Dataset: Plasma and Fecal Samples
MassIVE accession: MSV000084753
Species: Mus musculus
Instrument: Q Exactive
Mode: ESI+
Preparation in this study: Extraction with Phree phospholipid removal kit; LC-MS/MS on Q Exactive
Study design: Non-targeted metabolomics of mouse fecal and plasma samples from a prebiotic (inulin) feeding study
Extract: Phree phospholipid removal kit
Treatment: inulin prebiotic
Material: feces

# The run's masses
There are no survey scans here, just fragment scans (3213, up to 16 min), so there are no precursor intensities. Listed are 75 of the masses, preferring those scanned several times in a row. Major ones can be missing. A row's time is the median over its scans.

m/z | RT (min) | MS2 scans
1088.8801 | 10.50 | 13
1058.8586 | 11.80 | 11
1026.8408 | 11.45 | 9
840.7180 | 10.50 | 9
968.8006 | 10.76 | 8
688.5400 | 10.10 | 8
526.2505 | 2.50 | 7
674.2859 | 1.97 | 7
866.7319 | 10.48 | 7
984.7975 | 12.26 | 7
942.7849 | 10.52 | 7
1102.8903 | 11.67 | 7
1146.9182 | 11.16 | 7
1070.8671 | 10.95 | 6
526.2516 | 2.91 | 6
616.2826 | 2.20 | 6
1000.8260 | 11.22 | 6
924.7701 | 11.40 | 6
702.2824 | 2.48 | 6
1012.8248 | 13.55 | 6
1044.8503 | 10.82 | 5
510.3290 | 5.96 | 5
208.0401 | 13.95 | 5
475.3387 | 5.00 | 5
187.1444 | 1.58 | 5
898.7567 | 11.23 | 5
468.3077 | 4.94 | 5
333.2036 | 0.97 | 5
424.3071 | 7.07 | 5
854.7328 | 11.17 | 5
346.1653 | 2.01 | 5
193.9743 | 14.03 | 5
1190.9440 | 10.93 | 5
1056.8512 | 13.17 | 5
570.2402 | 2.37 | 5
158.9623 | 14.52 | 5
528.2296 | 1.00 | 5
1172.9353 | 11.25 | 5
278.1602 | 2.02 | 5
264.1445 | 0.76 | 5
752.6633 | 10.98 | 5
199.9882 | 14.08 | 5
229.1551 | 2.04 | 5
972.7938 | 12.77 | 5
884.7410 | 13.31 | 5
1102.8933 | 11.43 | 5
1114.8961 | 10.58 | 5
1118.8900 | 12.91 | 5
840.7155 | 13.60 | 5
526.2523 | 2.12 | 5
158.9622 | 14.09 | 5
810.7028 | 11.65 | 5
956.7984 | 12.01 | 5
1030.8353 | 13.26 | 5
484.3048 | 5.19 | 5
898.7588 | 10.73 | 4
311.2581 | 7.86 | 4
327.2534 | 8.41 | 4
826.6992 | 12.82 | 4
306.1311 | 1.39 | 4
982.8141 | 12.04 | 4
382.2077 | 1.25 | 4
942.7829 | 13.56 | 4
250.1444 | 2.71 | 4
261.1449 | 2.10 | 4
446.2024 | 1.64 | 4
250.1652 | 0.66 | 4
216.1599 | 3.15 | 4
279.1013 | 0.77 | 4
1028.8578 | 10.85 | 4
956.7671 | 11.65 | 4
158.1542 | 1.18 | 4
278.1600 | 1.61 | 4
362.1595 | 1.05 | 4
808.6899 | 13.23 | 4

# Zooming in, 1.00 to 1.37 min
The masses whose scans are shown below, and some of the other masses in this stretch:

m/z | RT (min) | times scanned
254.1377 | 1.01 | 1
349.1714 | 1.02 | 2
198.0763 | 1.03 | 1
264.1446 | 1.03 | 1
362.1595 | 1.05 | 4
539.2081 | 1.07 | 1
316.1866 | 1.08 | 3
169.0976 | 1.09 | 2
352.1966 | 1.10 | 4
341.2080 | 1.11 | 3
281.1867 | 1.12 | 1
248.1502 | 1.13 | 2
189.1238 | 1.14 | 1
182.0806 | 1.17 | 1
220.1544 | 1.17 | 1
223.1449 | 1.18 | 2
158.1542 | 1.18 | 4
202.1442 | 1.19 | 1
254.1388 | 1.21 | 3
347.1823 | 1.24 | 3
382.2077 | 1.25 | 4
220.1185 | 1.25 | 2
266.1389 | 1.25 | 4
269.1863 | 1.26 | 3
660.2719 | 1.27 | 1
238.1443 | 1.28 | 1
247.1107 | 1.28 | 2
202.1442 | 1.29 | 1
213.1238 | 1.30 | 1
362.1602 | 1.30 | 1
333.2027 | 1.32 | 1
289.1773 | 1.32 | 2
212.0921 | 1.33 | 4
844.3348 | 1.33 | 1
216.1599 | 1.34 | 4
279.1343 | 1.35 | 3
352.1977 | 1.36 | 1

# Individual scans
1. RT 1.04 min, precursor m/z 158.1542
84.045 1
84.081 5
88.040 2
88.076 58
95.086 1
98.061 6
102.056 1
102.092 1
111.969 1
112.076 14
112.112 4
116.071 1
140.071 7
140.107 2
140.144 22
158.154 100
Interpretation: Ion C9H20NO+, likely [M+H]+ of C9H19NO; structure open. (p = 0.95).
Annotated peaks:
158.154 C9H20NO+ precursor
140.144 C9H18N+
112.112 C7H14N+
88.076 C4H10NO+
84.081 C5H10N+
Candidates for C9H19NO [M+H]+, with the chance of each:
N-pentylbutanamide, CCCCCNC(=O)CCC (10%)
other (90%)

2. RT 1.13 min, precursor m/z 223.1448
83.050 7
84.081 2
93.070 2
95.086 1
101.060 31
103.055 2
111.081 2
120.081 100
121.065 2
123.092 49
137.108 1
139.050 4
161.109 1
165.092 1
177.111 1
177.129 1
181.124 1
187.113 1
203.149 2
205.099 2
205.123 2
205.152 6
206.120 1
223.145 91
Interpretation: Composition C12H19N2O2+; not identified further. (p = 0.97).
Annotated peaks:
223.145 C12H19N2O2+ precursor
123.092 C7H11N2+
120.081 C8H10N+
101.060 C5H9O2+
83.050 C5H7O+

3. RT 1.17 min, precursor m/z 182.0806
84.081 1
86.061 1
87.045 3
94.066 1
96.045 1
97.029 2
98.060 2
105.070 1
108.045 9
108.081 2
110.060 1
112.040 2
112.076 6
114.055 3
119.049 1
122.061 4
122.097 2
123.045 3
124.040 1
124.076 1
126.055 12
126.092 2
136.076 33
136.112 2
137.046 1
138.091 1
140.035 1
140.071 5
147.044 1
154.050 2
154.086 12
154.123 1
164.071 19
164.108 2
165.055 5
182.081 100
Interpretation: Composition C9H12NO3+; not identified further. (p = 0.99).
Annotated peaks:
182.081 C9H12NO3+ precursor
165.055 C9H9O3+
164.071 C9H10NO2+
154.086 C8H12NO2+
154.050 C7H8NO3+
140.071 C7H10NO2+
136.076 C8H10NO+
126.092 C7H12NO+
126.055 C6H8NO2+
124.040 C6H6NO2+
123.045 C7H7O2+
122.061 C7H8NO+
119.049 C8H7O+
114.055 C5H8NO2+
112.076 C6H10NO+
112.040 C5H6NO2+
108.081 C7H10N+
108.045 C6H6NO+
98.060 C5H8NO+
97.029 C5H5O2+
96.045 C5H6NO+
87.045 C4H7O2+

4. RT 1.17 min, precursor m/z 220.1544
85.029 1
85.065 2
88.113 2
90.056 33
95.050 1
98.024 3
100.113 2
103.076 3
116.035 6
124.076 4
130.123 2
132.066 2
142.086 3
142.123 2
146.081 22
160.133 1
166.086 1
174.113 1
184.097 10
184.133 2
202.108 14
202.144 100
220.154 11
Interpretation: Composition C10H22NO4+; not identified further. (p = 1.00).
Annotated peaks:
220.154 C10H22NO4+ precursor
202.144 C10H20NO3+
146.081 C6H12NO3+
124.076 C7H10NO+
116.035 C4H6NO3+
90.056 C3H8NO2+

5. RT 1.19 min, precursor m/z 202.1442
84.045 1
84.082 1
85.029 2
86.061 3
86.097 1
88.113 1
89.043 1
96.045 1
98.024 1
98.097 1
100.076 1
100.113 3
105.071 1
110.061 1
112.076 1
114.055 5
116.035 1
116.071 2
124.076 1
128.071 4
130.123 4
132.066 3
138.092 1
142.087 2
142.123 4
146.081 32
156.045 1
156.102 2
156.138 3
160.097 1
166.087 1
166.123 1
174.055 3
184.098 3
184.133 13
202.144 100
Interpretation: Composition C10H20NO3+; not identified further. (p = 0.99).
Annotated peaks:
202.144 C10H20NO3+ precursor
184.133 C10H18NO2+
156.138 C9H18NO+
156.102 C8H14NO2+
146.081 C6H12NO3+
142.123 C8H16NO+
142.087 C7H12NO2+
132.066 C5H10NO3+
130.123 C7H16NO+
128.071 C6H10NO2+
124.076 C7H10NO+
116.071 C5H10NO2+
116.035 C4H6NO3+
114.055 C5H8NO2+
100.113 C6H14N+
86.097 C5H12N+
86.061 C4H8NO+
85.029 C4H5O2+

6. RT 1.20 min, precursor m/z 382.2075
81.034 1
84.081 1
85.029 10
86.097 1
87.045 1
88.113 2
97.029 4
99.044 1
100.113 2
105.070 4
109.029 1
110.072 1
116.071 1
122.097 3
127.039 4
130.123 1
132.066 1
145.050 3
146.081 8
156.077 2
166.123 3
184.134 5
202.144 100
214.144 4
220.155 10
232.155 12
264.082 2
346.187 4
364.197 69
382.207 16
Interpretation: Ion C16H32NO9+, likely [M+H]+ of C16H31NO9; structure open. (p = 0.94). Class: Organooxygen compounds.
Annotated peaks:
382.207 C16H32NO9+ precursor
364.197 C16H30NO8+
346.187 C16H28NO7+
232.155 C11H22NO4+
220.155 C10H22NO4+
214.144 C11H20NO3+
202.144 C10H20NO3+
184.134 C10H18NO2+
146.081 C6H12NO3+
85.029 C4H5O2+

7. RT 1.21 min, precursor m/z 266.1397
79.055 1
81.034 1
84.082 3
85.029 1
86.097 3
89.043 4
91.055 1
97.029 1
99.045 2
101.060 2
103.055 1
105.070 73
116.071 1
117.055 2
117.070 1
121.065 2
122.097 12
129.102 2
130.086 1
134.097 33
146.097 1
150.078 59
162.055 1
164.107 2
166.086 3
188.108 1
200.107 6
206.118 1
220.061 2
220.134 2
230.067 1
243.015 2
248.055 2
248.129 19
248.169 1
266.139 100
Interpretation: Composition C14H20NO4+; not identified further. (p = 0.99).
Annotated peaks:
266.139 C14H20NO4+ precursor
248.129 C14H18NO3+
200.107 C13H14NO+
166.086 C9H12NO2+
134.097 C9H12N+
122.097 C8H12N+
105.070 C8H9+
86.097 C5H12N+
84.082 C5H10N+
Candidates for C14H21NO5 [M+H-H2O]+, with the chance of each:
3,4,5,6-tetrahydroxy-2-(2-phenylethylamino)hexanal, O=CC(NCCc1ccccc1)C(O)C(O)C(O)CO (15%)
O=C(CNCCc1ccccc1)C(O)C(O)C(O)CO (in silico) (4%)
other (81%)

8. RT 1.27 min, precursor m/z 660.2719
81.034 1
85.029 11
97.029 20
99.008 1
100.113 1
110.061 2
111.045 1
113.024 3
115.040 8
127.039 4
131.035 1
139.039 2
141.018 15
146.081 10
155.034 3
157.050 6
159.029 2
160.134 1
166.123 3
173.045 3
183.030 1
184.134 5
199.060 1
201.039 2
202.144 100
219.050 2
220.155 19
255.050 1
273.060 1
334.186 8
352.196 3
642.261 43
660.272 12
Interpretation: Mass differences fit H2O to 642.261. Tentative formulas, best first: C26H46NO18+, score 0.83; C39H38N3O7+, score 0.09. Assuming C26H46NO18+: assigned product ions: 642.261 C26H44NO17+, 334.186 C15H28NO7+, 220.155 C10H22NO4+, 202.144 C10H20NO3+, 184.134 C10H18NO2+, 157.050 C7H9O4+, 146.081 C6H12NO3+, 141.018 C6H5O4+, 115.040 C5H7O3+, 97.029 C5H5O2+, 85.029 C4H5O2+.

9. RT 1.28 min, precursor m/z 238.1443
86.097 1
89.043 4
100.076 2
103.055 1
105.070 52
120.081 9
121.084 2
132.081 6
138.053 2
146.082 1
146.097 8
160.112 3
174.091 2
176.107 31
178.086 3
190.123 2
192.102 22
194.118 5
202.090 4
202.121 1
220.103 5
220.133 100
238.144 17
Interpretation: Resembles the [M+H]+ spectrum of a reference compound (OCC(O)CNCC(O)c1ccccc1, m/z 212.1281); the precursor differs by +C2H2. That gives C13H19NO3 ([M+H]+). The formula is firmer than the structure.
Annotated peaks:
238.144 C13H20NO3+ precursor
220.133 C13H18NO2+
194.118 C11H16NO2+
176.107 C11H14NO+
160.112 C11H14N+
146.097 C10H12N+
132.081 C9H10N+
120.081 C8H10N+
105.070 C8H9+
100.076 C5H10NO+

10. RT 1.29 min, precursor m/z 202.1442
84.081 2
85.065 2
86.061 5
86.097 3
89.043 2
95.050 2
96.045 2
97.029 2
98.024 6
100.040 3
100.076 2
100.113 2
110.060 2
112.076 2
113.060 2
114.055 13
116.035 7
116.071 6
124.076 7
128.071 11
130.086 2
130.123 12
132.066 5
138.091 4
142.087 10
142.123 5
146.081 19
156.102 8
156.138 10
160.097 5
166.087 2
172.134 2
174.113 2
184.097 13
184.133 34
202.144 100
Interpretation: Ion C10H20NO3+, likely [M+H]+ of C10H19NO3; structure open. (p = 0.74).
Annotated peaks:
202.144 C10H20NO3+ precursor
184.133 C10H18NO2+
174.113 C8H16NO3+
172.134 C9H18NO2+
160.097 C7H14NO3+
156.138 C9H18NO+
156.102 C8H14NO2+
146.081 C6H12NO3+
142.123 C8H16NO+
142.087 C7H12NO2+
138.091 C8H12NO+
132.066 C5H10NO3+
130.123 C7H16NO+
130.086 C6H12NO2+
128.071 C6H10NO2+
124.076 C7H10NO+
116.071 C5H10NO2+
116.035 C4H6NO3+
114.055 C5H8NO2+
113.060 C6H9O2+
112.076 C6H10NO+
110.060 C6H8NO+
100.113 C6H14N+
100.076 C5H10NO+
100.040 C4H6NO2+
98.024 C4H4NO2+
97.029 C5H5O2+
96.045 C5H6NO+
95.050 C6H7O+
86.097 C5H12N+
86.061 C4H8NO+
85.065 C5H9O+
84.081 C5H10N+

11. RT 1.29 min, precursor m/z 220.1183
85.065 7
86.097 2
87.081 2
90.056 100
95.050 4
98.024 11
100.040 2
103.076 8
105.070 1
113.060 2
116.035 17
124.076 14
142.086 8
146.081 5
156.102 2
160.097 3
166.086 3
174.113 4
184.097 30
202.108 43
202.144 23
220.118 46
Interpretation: [M+H]+ of pantothenic acid (C9H17NO5); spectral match. CC(C)(CO)C(O)C(=O)NCCC(=O)O. (Organic oxygen compounds / Organooxygen compounds).
Annotated peaks:
220.118 C9H18NO5+ precursor
202.108 C9H16NO4+
184.097 C9H14NO3+
174.113 C8H16NO3+
166.086 C9H12NO2+
160.097 C7H14NO3+ from *CNC(=O)C(O)C(C)(C)CO
156.102 C8H14NO2+
142.086 C7H12NO2+
124.076 C7H10NO+
116.035 C4H6NO3+ from *C(=O)NCCC(=O)O
113.060 C6H9O2+
103.076 C5H11O2+ from *C(O)C(C)(C)CO
100.040 C4H6NO2+
98.024 C4H4NO2+
95.050 C6H7O+
90.056 C3H8NO2+
87.081 C5H11O+
86.097 C5H12N+
85.065 C5H9O+

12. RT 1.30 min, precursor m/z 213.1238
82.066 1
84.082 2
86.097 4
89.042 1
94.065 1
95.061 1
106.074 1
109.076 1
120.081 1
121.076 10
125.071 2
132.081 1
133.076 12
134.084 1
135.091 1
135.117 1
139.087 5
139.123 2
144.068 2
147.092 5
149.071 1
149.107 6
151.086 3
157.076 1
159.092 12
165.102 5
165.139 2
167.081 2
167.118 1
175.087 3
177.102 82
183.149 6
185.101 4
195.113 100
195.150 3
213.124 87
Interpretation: Ion C10H17N2O3+, likely [M+H]+ of C10H16N2O3; structure open. (p = 0.98). Class: Diazines.
Annotated peaks:
213.124 C10H17N2O3+ precursor
195.113 C10H15N2O2+
177.102 C10H13N2O+
165.102 C9H13N2O+
159.092 C10H11N2+
149.107 C9H13N2+
147.092 C9H11N2+
139.087 C7H11N2O+
133.076 C8H9N2+
121.076 C7H9N2+
86.097 C5H12N+
Candidates for C10H16N2O3 [M+H]+, with the chance of each:
OCCc1cnc(CCO)c(CCO)n1 (in silico) (15%)
CC(O)c1nc(CCO)cnc1CCO (in silico) (3%)
other (82%)

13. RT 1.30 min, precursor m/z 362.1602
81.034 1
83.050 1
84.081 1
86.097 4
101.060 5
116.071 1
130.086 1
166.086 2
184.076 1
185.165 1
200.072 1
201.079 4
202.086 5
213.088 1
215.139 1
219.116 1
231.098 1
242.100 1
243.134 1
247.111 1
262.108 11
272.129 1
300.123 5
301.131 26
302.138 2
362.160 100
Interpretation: Tentative formulas, best first: C19H24NO6+, score 0.86. Assuming C19H24NO6+: assigned ions: 302.138 C17H20NO4+, 300.123 C17H18NO4+, 262.108 C14H16NO4+, 202.086 C12H12NO2+, 166.086 C9H12NO2+, 101.060 C5H9O2+.

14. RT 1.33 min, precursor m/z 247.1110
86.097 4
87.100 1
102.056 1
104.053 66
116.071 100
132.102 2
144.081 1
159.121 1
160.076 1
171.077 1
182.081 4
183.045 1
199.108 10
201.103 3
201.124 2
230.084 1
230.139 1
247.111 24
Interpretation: [M+H]+ of C10H18N2O3S; probably Methionylproline, CSCCC(N)C(=O)N1CCCC1C(=O)O or a near isomer. (p = 0.78). Class: Carboxylic acids and derivatives.
Annotated peaks:
247.111 C10H19N2O3S+ precursor
199.108 C9H15N2O3+
116.071 C5H10NO2+
104.053 C4H10NS+

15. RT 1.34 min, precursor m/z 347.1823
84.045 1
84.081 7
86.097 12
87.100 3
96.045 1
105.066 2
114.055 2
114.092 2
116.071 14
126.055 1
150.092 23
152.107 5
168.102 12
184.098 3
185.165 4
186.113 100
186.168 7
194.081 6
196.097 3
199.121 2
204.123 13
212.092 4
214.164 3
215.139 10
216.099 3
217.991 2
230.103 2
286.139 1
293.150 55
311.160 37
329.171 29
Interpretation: Ion C15H27N2O7+, likely [M+H]+ of C15H26N2O7; structure open. (p = 0.76). Class: Carboxylic acids and derivatives.
Annotated peaks:
329.171 C15H25N2O6+
311.160 C15H23N2O5+
293.150 C15H21N2O4+
215.139 C10H19N2O3+
204.123 C9H18NO4+
186.113 C9H16NO3+
185.165 C10H21N2O+
168.102 C9H14NO2+
152.107 C9H14NO+
150.092 C9H12NO+
116.071 C5H10NO2+
86.097 C5H12N+
84.081 C5H10N+

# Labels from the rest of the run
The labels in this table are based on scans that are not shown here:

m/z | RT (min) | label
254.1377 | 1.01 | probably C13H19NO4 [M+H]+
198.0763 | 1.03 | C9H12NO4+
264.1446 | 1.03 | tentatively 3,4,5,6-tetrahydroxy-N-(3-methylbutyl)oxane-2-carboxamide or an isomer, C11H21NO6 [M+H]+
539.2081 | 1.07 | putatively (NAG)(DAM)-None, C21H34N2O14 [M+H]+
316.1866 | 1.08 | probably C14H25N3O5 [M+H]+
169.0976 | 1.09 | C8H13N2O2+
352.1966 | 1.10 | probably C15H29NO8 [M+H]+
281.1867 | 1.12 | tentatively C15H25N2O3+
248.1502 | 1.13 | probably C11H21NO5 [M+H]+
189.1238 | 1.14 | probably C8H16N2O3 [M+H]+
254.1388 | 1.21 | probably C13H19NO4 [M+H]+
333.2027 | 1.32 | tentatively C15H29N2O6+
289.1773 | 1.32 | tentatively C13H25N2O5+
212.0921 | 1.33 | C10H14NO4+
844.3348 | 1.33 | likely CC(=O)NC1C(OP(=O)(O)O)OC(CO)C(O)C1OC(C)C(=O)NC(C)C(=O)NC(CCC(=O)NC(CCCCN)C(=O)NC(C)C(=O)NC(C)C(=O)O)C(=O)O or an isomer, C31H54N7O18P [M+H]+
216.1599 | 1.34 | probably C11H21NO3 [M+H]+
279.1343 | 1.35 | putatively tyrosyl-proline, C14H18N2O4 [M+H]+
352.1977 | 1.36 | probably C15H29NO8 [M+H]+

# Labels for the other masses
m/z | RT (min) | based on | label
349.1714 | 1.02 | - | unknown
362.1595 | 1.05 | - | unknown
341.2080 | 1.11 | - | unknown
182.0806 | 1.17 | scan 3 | C9H12NO3+
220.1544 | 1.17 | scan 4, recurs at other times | C10H22NO4+ (perhaps background, or a peak's tail)
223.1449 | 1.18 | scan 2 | C12H19N2O2+
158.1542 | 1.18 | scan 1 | probably C9H19NO [M+H]+
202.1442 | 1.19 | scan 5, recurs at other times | C10H20NO3+ (perhaps background, or a peak's tail)
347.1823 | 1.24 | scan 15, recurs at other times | probably C15H26N2O7 [M+H]+ (perhaps background, or a peak's tail)
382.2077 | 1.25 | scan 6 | probably C16H31NO9 [M+H]+
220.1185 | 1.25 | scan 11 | putatively pantothenic acid, C9H17NO5 [M+H]+
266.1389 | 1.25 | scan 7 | C14H20NO4+
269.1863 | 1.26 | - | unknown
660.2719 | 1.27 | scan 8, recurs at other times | unknown (perhaps background, or a peak's tail)
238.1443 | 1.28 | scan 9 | probably C13H19NO3 [M+H]+
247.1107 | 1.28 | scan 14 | likely Methionylproline or an isomer, C10H18N2O3S [M+H]+
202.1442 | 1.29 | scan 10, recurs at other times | probably C10H19NO3 [M+H]+ (perhaps background, or a peak's tail)
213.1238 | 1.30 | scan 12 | probably C10H16N2O3 [M+H]+
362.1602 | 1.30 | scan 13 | unknown